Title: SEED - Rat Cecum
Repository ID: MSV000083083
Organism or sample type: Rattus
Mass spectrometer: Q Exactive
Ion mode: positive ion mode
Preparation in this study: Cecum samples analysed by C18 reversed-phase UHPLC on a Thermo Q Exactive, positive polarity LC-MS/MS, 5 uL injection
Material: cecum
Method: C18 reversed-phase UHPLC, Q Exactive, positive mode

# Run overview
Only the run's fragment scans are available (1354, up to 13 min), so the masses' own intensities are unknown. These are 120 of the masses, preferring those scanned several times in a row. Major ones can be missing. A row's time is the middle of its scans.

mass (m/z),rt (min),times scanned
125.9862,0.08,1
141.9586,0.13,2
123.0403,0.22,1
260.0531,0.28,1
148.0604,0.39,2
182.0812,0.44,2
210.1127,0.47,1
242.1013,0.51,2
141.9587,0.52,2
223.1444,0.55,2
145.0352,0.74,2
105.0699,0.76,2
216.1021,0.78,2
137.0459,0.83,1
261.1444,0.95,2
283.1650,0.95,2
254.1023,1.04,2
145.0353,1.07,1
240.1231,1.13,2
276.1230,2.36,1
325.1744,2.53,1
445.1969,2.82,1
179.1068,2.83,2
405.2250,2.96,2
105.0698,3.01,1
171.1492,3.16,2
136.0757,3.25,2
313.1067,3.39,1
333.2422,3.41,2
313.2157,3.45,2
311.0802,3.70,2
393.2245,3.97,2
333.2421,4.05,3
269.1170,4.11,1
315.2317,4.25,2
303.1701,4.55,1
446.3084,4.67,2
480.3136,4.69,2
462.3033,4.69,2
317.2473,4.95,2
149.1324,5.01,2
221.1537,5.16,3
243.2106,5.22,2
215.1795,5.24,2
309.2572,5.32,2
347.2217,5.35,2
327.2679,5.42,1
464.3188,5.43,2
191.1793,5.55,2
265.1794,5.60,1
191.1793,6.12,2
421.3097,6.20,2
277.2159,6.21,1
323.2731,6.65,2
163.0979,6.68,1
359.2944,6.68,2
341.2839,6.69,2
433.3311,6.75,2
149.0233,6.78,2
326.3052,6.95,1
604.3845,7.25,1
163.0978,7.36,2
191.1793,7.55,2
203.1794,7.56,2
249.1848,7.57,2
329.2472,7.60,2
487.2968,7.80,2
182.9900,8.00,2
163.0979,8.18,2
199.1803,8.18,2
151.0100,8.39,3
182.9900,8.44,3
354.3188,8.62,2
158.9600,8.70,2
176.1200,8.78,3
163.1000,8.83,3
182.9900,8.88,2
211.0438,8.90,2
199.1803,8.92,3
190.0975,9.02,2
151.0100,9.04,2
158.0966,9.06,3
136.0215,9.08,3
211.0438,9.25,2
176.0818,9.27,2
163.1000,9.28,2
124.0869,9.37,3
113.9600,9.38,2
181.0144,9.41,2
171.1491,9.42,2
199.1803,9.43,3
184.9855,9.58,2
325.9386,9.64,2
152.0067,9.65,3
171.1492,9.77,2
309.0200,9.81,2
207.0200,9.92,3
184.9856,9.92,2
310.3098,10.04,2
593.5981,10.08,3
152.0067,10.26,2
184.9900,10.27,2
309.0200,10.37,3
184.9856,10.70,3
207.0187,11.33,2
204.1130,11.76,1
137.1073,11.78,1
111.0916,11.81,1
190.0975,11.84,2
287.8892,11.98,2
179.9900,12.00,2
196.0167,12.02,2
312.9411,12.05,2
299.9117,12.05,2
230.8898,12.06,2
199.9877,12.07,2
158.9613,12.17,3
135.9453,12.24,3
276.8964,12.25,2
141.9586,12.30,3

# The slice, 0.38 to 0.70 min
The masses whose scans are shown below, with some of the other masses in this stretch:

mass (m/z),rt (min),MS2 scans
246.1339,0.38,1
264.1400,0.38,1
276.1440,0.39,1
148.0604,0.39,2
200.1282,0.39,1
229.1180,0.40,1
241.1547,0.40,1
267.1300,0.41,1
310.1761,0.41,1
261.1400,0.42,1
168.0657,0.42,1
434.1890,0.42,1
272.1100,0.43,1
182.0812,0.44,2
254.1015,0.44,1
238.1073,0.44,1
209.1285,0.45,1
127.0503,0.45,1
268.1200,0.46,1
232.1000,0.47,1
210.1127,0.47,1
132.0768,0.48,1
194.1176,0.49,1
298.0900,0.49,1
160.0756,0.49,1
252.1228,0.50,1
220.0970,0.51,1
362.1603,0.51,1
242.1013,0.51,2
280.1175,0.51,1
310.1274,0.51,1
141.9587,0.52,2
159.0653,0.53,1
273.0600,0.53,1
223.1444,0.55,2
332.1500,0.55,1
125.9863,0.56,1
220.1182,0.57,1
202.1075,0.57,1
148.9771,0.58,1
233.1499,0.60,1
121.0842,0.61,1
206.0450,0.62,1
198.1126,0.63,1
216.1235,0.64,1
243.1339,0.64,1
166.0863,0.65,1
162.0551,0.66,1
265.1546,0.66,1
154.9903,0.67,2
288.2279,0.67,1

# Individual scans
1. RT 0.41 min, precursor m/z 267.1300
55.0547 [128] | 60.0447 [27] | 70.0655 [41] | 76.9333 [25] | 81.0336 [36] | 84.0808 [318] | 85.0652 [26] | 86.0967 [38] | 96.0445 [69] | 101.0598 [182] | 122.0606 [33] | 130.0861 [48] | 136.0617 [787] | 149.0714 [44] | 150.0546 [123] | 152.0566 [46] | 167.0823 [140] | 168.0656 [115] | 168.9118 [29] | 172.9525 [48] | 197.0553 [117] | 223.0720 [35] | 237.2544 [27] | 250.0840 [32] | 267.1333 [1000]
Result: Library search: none. No confident formula. Low-mass fragments fit 136.0617 C5H6N5+, 130.0861 C6H12NO2+, 101.0598 C5H9O2+, 96.0445 C5H6NO+, 84.0808 C5H10N+, 70.0655 C4H8N+, 55.0547 C4H7+.

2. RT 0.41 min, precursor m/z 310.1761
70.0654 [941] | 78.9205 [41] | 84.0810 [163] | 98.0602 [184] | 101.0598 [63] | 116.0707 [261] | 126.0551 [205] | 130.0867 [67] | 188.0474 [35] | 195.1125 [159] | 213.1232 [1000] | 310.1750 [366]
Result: Likely Pro-Pro-Pro, O=C(O)C1CCCN1C(=O)C1CCCN1C(=O)C1CCCN1 or a close isomer (C15H23N3O4, [M+H]+).
Annotated peaks: 310.1750: C15H24N3O4+ (precursor); 213.1232: C10H17N2O3+; 195.1125: C10H15N2O2+; 130.0867: C6H12NO2+; 126.0551: C6H8NO2+; 116.0707: C5H10NO2+; 101.0598: C5H9O2+; 98.0602: C5H8NO+; 84.0810: C5H10N+; 70.0654: C4H8N+

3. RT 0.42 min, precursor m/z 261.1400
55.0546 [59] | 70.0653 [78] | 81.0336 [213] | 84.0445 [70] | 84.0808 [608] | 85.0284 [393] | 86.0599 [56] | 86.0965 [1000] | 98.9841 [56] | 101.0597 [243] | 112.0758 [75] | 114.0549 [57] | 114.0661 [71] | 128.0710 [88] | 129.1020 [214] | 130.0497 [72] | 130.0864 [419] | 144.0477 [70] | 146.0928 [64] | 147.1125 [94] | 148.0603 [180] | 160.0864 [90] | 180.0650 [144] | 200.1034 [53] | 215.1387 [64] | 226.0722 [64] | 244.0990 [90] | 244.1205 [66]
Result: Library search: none. No confident formula. Low-mass fragments fit 147.1125 C6H15N2O2+, 146.0928 C5H12N3O2+, 130.0864 C6H12NO2+, 128.0710 C6H10NO2+, 112.0758 C6H10NO+, 86.0965 C5H12N+, 84.0808 C5H10N+, 84.0445 C4H6NO+, 70.0653 C4H8N+, 55.0546 C4H7+.

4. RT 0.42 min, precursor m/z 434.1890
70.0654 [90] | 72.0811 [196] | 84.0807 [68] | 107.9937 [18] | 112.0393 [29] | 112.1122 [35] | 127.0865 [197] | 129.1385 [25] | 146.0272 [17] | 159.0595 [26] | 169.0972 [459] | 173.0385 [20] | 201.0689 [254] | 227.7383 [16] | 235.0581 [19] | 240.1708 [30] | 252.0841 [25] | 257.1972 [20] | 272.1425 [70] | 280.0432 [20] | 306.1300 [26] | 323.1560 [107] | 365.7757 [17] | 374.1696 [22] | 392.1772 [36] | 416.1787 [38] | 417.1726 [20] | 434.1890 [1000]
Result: C17H32N5O4S2+; most likely C17H31N5O4S2 as [M+H]+. No structure assigned.
Annotated peaks: 434.1890: C17H32N5O4S2+ (precursor); 416.1787: C17H30N5O3S2+; 392.1772: C15H30N5O3S2+; 323.1560: C12H27N4O2S2+; 306.1300: C12H24N3O2S2+; 272.1425: C12H22N3O2S+; 257.1972: C12H25N4O2+; 240.1708: C12H22N3O2+; 169.0972: C8H13N2O2+; 159.0595: C6H11N2OS+; 129.1385: C7H17N2+; 127.0865: C6H11N2O+; 112.1122: C7H14N+; 112.0393: C5H6NO2+; 84.0807: C5H10N+; 72.0811: C4H10N+; 70.0654: C4H8N+

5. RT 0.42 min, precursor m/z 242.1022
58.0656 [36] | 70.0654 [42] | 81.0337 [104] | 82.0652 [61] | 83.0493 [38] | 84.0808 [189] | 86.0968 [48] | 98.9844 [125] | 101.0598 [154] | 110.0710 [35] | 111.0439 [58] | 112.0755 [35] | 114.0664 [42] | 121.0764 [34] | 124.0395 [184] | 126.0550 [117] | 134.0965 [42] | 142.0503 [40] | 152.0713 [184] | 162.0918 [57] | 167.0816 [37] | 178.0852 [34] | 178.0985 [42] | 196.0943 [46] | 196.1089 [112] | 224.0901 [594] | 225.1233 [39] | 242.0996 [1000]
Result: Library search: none. No confident formula. Low-mass fragments fit 167.0816 C8H11N2O2+, 142.0503 C6H8NO3+, 134.0965 C9H12N+, 126.0550 C6H8NO2+, 124.0395 C6H6NO2+, 121.0764 C7H9N2+, 114.0664 C4H8N3O+, 112.0755 C6H10NO+, 111.0439 C6H7O2+, 110.0710 C5H8N3+, 101.0598 C5H9O2+, 86.0968 C5H12N+, 84.0808 C5H10N+, 83.0493 C5H7O+, 82.0652 C5H8N+, 81.0337 C5H5O+, 70.0654 C4H8N+, 58.0656 C3H8N+.

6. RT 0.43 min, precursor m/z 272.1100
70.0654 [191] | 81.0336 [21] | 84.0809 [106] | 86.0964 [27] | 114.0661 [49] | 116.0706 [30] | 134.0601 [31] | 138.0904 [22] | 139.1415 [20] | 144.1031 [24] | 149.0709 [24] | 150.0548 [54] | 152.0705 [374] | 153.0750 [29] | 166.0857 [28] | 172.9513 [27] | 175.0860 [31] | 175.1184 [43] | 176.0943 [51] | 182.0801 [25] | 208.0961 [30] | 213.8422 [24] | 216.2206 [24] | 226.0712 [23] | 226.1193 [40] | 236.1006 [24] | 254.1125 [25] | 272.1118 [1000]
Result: Best ion formula, uncertain: C10H19NNaO6+. This ion alone may not settle the call.
Annotated peaks: 272.1118: C10H19NNaO6+ (precursor); 166.0857: C9H12NO2+; 152.0705: C8H10NO2+; 150.0548: C8H8NO2+; 138.0904: C8H12NO+; 134.0601: C8H8NO+; 116.0706: C5H10NO2+; 86.0964: C5H12N+; 84.0809: C5H10N+; 81.0336: C5H5O+; 70.0654: C4H8N+

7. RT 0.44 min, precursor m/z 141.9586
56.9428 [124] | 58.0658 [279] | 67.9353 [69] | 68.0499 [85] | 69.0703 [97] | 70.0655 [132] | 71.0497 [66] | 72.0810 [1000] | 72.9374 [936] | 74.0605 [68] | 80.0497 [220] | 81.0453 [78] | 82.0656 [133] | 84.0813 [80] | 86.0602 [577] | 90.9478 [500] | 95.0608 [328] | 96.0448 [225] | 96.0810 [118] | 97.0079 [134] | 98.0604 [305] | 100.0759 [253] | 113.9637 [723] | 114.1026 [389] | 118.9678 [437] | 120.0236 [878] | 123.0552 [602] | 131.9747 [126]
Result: Reads as iron adduct ion (FeC3H4NO2+). A better scan would help confirm this.

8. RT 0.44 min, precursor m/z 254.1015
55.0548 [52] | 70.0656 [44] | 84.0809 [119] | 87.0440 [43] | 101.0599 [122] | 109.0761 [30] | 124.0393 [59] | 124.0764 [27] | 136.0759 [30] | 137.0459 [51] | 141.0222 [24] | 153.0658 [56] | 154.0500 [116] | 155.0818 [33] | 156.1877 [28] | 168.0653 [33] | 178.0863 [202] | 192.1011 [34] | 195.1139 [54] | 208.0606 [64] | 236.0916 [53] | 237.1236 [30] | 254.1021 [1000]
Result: Best ion formula, uncertain: C12H16NO5+.
Annotated peaks: 254.1021: C12H16NO5+ (precursor); 236.0916: C12H14NO4+; 208.0606: C10H10NO4+; 192.1011: C11H14NO2+; 178.0863: C10H12NO2+; 168.0653: C8H10NO3+; 154.0500: C7H8NO3+; 136.0759: C8H10NO+; 124.0764: C7H10NO+; 124.0393: C6H6NO2+; 101.0599: C5H9O2+; 87.0440: C4H7O2+; 84.0809: C5H10N+; 70.0656: C4H8N+; 55.0548: C4H7+

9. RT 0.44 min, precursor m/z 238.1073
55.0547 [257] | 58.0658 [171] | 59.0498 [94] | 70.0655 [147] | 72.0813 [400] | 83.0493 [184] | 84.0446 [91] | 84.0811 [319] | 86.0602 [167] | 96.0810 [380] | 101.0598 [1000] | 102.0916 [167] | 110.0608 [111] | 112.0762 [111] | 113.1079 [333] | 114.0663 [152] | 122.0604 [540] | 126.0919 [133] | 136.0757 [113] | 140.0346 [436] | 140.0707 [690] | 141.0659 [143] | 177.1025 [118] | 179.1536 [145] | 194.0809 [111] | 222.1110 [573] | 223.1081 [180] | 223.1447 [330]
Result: C12H16NO4+; most likely C12H15NO4 as [M+H]+. No structure assigned. A better scan would help confirm this.
Annotated peaks: 194.0809: C10H12NO3+; 140.0707: C7H10NO2+; 140.0346: C6H6NO3+; 136.0757: C8H10NO+; 126.0919: C7H12NO+; 122.0604: C7H8NO+; 112.0762: C6H10NO+; 110.0608: C6H8NO+; 102.0916: C5H12NO+; 101.0598: C5H9O2+; 96.0810: C6H10N+; 86.0602: C4H8NO+; 84.0811: C5H10N+; 84.0446: C4H6NO+; 83.0493: C5H7O+; 72.0813: C4H10N+; 70.0655: C4H8N+; 59.0498: C3H7O+; 58.0658: C3H8N+; 55.0547: C4H7+
Structure candidates for C12H15NO4 [M+H]+, most likely first: 4-(4-carboxybutylamino)benzoic acid, O=C(O)CCCCNc1ccc(C(=O)O)cc1: 0.14; something else: 0.86

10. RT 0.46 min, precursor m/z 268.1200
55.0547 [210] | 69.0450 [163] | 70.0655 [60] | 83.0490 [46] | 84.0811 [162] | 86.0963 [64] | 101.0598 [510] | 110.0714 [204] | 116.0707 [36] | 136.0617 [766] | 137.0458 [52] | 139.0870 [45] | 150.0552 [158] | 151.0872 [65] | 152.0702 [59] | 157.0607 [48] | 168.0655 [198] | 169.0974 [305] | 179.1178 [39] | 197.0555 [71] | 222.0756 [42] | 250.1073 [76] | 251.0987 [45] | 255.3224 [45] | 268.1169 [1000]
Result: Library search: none. No confident formula. Low-mass fragments fit 139.0870 C7H11N2O+, 137.0458 C5H5N4O+, 136.0617 C5H6N5+, 110.0714 C5H8N3+, 101.0598 C5H9O2+, 86.0963 C5H12N+, 84.0811 C5H10N+, 83.0490 C5H7O+, 70.0655 C4H8N+, 69.0450 C3H5N2+, 55.0547 C4H7+.

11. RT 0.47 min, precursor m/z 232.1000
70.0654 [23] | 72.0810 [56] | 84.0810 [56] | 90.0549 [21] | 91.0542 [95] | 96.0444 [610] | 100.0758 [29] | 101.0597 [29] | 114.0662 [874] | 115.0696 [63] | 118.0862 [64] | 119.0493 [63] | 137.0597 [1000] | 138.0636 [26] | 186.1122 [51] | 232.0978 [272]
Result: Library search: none. No confident formula. Low-mass fragments fit 118.0862 C5H12NO2+, 96.0444 C5H6NO+, 84.0810 C5H10N+, 72.0810 C4H10N+.

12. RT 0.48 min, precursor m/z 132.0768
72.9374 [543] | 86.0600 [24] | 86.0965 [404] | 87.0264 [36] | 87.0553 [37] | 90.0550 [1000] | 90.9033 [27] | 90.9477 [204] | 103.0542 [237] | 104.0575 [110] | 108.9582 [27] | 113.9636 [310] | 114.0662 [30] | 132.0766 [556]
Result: [M+H]+ of C4H9N3O2, probably Creatine, CN(CC(=O)O)C(=N)N.

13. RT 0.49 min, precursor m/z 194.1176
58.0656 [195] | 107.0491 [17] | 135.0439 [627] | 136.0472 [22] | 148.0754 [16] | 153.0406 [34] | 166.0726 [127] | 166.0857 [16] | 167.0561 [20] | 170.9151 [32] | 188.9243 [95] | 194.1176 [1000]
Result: [M]+ of C11H16NO2; best candidate, uncertain: (4-carboxyphenyl)methyl-trimethylazanium, C[N+](C)(C)Cc1ccc(C(=O)O)cc1.
Annotated peaks: 194.1176: C11H16NO2+ (precursor); 135.0439: C8H7O2+; 58.0656: C3H8N+
Structure candidates for C11H16NO2 [M]+, most likely first: (4-carboxyphenyl)methyl-trimethylazanium, C[N+](C)(C)Cc1ccc(C(=O)O)cc1: 0.54; (3-carboxyphenyl)methyl-trimethylazanium, C[N+](C)(C)Cc1cccc(C(=O)O)c1: 0.06; something else: 0.40

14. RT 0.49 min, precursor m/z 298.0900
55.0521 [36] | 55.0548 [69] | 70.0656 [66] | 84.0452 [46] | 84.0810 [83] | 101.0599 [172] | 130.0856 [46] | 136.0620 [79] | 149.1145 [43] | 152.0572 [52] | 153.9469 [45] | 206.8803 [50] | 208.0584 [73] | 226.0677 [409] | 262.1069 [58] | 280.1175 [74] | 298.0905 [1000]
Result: C11H17NNaO7+; most likely C11H17NO7 as [M+Na]+. No structure assigned.
Annotated peaks: 298.0905: C11H17NNaO7+ (precursor); 226.0677: C8H13NNaO5+; 208.0584: C8H11NNaO4+; 130.0856: C6H12NO2+; 101.0599: C5H9O2+; 84.0810: C5H10N+; 84.0452: C4H6NO+; 70.0656: C4H8N+; 55.0548: C4H7+
Structure candidates for C11H17NO7 [M+Na]+, most likely first: CC(O)=NC1C2OCC(O2)C(O)C1OC(C)C(=O)O: 0.37; CC(=O)NC1C2COC(O2)C(O)C1OC(C)C(=O)O: 0.09; C=CC(=O)N(C(C)=O)C1C(O)OC(CO)C(O)C1O: 0.06; something else: 0.48

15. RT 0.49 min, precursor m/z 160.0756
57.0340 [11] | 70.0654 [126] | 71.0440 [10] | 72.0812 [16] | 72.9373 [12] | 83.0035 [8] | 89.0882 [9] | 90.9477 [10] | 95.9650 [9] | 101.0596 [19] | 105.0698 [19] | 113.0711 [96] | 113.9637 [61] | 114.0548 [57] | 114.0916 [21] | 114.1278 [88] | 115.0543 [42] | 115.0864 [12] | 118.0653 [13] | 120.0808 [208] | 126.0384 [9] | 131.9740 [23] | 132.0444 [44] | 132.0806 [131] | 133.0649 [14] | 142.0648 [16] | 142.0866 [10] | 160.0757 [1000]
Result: Composition C10H10NO+; not identified further.

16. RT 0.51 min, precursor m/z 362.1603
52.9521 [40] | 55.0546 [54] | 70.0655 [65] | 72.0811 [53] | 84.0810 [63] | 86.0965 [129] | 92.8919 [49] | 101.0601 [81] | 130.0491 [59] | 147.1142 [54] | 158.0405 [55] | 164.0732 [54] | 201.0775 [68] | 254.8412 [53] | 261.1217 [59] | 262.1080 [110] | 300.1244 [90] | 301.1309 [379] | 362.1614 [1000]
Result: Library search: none. No confident formula. Low-mass fragments fit 101.0601 C5H9O2+, 86.0965 C5H12N+, 84.0810 C5H10N+, 72.0811 C4H10N+, 70.0655 C4H8N+, 55.0546 C4H7+.

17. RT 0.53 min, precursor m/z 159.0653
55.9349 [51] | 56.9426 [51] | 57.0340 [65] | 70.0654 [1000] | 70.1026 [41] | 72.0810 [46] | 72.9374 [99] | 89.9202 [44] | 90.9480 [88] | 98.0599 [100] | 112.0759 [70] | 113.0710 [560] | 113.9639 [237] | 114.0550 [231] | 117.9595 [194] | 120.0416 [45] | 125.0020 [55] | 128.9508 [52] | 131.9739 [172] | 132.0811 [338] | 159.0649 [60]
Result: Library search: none. No confident formula. Low-mass fragments fit 114.0550 C5H8NO2+, 113.0710 C5H9N2O+, 98.0599 C5H8NO+, 57.0340 C3H5O+.

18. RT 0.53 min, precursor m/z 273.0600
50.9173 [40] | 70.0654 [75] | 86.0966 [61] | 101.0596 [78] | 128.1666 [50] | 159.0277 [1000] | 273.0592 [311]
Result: C10H10N4NaO4+; most likely C10H10N4O4 as [M+Na]+. No structure assigned.
Annotated peaks: 273.0592: C10H10N4NaO4+ (precursor); 159.0277: C5H4N4NaO+; 70.0654: C4H8N+
Structure candidates for C10H10N4O4 [M+Na]+, most likely first: O=c1[nH]cnc2c1ncn2C1OC(CO)C2OC21: 0.09; O=c1[nH]cnc2c1ncn2C1OC(CO)=CC1O: 0.03; something else: 0.88

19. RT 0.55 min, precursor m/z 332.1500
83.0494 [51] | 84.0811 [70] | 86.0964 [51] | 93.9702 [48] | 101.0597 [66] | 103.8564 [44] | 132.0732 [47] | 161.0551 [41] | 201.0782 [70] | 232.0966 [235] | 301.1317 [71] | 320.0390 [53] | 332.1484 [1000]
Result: Best ion formula, uncertain: C18H22NO5+. A better scan would help confirm this.
Annotated peaks: 332.1484: C18H22NO5+ (precursor); 301.1317: C17H19NO4+•; 232.0966: C13H14NO3+; 201.0782: C12H11NO2+•; 101.0597: C5H9O2+; 86.0964: C5H12N+; 84.0811: C5H10N+; 83.0494: C5H7O+
Structure candidates for C18H21NO5 [M+H]+, most likely first: Undulatine, COc1c2c(cc3c1OCO3)C13CCN(C2)C1CC(OC)C1OC13: 0.21; something else: 0.79

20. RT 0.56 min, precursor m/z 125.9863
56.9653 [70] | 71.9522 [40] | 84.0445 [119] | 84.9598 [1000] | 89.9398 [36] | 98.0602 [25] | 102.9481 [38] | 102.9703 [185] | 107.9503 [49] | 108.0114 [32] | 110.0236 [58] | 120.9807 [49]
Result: Reads as calcium adduct ion (CaC3H4NO2+).

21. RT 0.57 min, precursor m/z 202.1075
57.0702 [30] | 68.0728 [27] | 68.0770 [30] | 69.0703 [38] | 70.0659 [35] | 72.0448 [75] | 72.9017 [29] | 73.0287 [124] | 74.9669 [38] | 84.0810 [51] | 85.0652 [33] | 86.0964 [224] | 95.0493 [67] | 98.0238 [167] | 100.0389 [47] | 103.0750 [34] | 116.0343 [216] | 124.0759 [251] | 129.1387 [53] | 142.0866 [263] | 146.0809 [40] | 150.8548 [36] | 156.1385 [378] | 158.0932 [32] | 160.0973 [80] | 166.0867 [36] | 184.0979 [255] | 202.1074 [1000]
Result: [M+H-H2O]+ of C9H17NO5, probably pantothenic acid, CC(C)(CO)C(O)C(=O)NCCC(=O)O.
Annotated peaks: 202.1074: C9H16NO4+ (precursor); 166.0867: C9H12NO2+; 160.0973: C7H14NO3+; 146.0809: C6H12NO3+ from *NC(=O)C(O)C(C)(C)CO; 142.0866: C7H12NO2+; 124.0759: C7H10NO+; 116.0343: C4H6NO3+ from *C(=O)NCCC(=O)O; 103.0750: C5H11O2+ from *C(O)C(C)(C)CO; 100.0389: C4H6NO2+; 98.0238: C4H4NO2+; 95.0493: C6H7O+; 86.0964: C5H12N+; 85.0652: C5H9O+; 84.0810: C5H10N+; 73.0287: C3H5O2+; 72.0448: C3H6NO+; 70.0659: C4H8N+; 69.0703: C5H9+; 57.0702: C4H9+
Structure candidates for C9H17NO5 [M+H-H2O]+, most likely first: pantothenic acid, CC(C)(CO)C(O)C(=O)NCCC(=O)O: 0.82; something else: 0.18

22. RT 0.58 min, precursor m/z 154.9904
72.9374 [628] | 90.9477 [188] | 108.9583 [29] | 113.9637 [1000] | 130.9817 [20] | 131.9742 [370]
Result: Reads as inorganic or metal-containing ion.

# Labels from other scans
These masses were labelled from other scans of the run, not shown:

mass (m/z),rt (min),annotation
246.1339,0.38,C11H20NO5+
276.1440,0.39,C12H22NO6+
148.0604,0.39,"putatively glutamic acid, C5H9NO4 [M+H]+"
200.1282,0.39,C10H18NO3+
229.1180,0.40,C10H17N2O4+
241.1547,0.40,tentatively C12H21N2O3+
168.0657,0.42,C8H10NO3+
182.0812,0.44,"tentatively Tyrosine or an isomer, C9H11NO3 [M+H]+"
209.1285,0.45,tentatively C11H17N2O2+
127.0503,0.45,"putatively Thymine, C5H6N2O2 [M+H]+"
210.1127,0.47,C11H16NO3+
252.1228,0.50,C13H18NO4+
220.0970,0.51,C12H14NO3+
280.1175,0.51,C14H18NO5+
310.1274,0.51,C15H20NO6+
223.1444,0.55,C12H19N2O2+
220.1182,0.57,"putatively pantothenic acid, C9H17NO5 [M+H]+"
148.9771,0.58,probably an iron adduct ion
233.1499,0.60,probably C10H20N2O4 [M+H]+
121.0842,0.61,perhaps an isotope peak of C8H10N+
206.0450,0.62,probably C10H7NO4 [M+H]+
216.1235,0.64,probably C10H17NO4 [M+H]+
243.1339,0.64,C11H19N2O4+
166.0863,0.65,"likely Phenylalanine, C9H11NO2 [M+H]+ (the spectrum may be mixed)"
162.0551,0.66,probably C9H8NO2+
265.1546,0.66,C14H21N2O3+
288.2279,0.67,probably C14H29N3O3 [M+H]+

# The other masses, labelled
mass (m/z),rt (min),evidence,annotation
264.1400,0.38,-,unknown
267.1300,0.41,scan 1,unknown
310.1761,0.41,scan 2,"likely Pro-Pro-Pro or an isomer, C15H23N3O4 [M+H]+"
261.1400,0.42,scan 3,unknown
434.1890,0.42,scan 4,probably C17H31N5O4S2 [M+H]+
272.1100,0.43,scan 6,tentatively C10H19NNaO6+
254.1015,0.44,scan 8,tentatively C12H16NO5+
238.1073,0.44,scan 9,probably C12H15NO4 [M+H]+
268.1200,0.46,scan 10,unknown
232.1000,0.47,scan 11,unknown
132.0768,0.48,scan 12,"likely Creatine, C4H9N3O2 [M+H]+"
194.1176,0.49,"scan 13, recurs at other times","tentatively (4-carboxyphenyl)methyl-trimethylazanium, C11H16NO2 [M]+, usually a lab contaminant (perhaps background, or a peak's tail)"
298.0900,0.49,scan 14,probably C11H17NO7 [M+Na]+
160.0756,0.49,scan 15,probably C10H10NO+
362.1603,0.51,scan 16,unknown
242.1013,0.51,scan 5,unknown
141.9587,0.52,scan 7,probably an iron adduct ion
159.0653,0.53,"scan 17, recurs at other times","unknown (perhaps background, or a peak's tail)"
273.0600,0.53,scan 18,probably C10H10N4O4 [M+Na]+
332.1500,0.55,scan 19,tentatively C18H22NO5+
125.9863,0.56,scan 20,probably a calcium adduct ion
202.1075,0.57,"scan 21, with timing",probably [M+H-H2O]+ of the molecule that gives 220.1182 (putatively pantothenic acid)
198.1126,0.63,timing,probably [M+H-H2O]+ of the molecule that gives 216.1235 (C10H17NO4)
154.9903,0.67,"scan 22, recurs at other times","probably an inorganic or metal-containing ion (perhaps background, or a peak's tail)"

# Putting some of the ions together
- At 0.57 min, 2 masses probably come from one molecule, putatively pantothenic acid (C9H17NO5): 220.1182 [M+H]+ and 202.1075 [M+H-H2O]+.
- At 0.64 min, 2 masses probably come from one molecule, C10H17NO4: 216.1235 [M+H]+ and 198.1126 [M+H-H2O]+.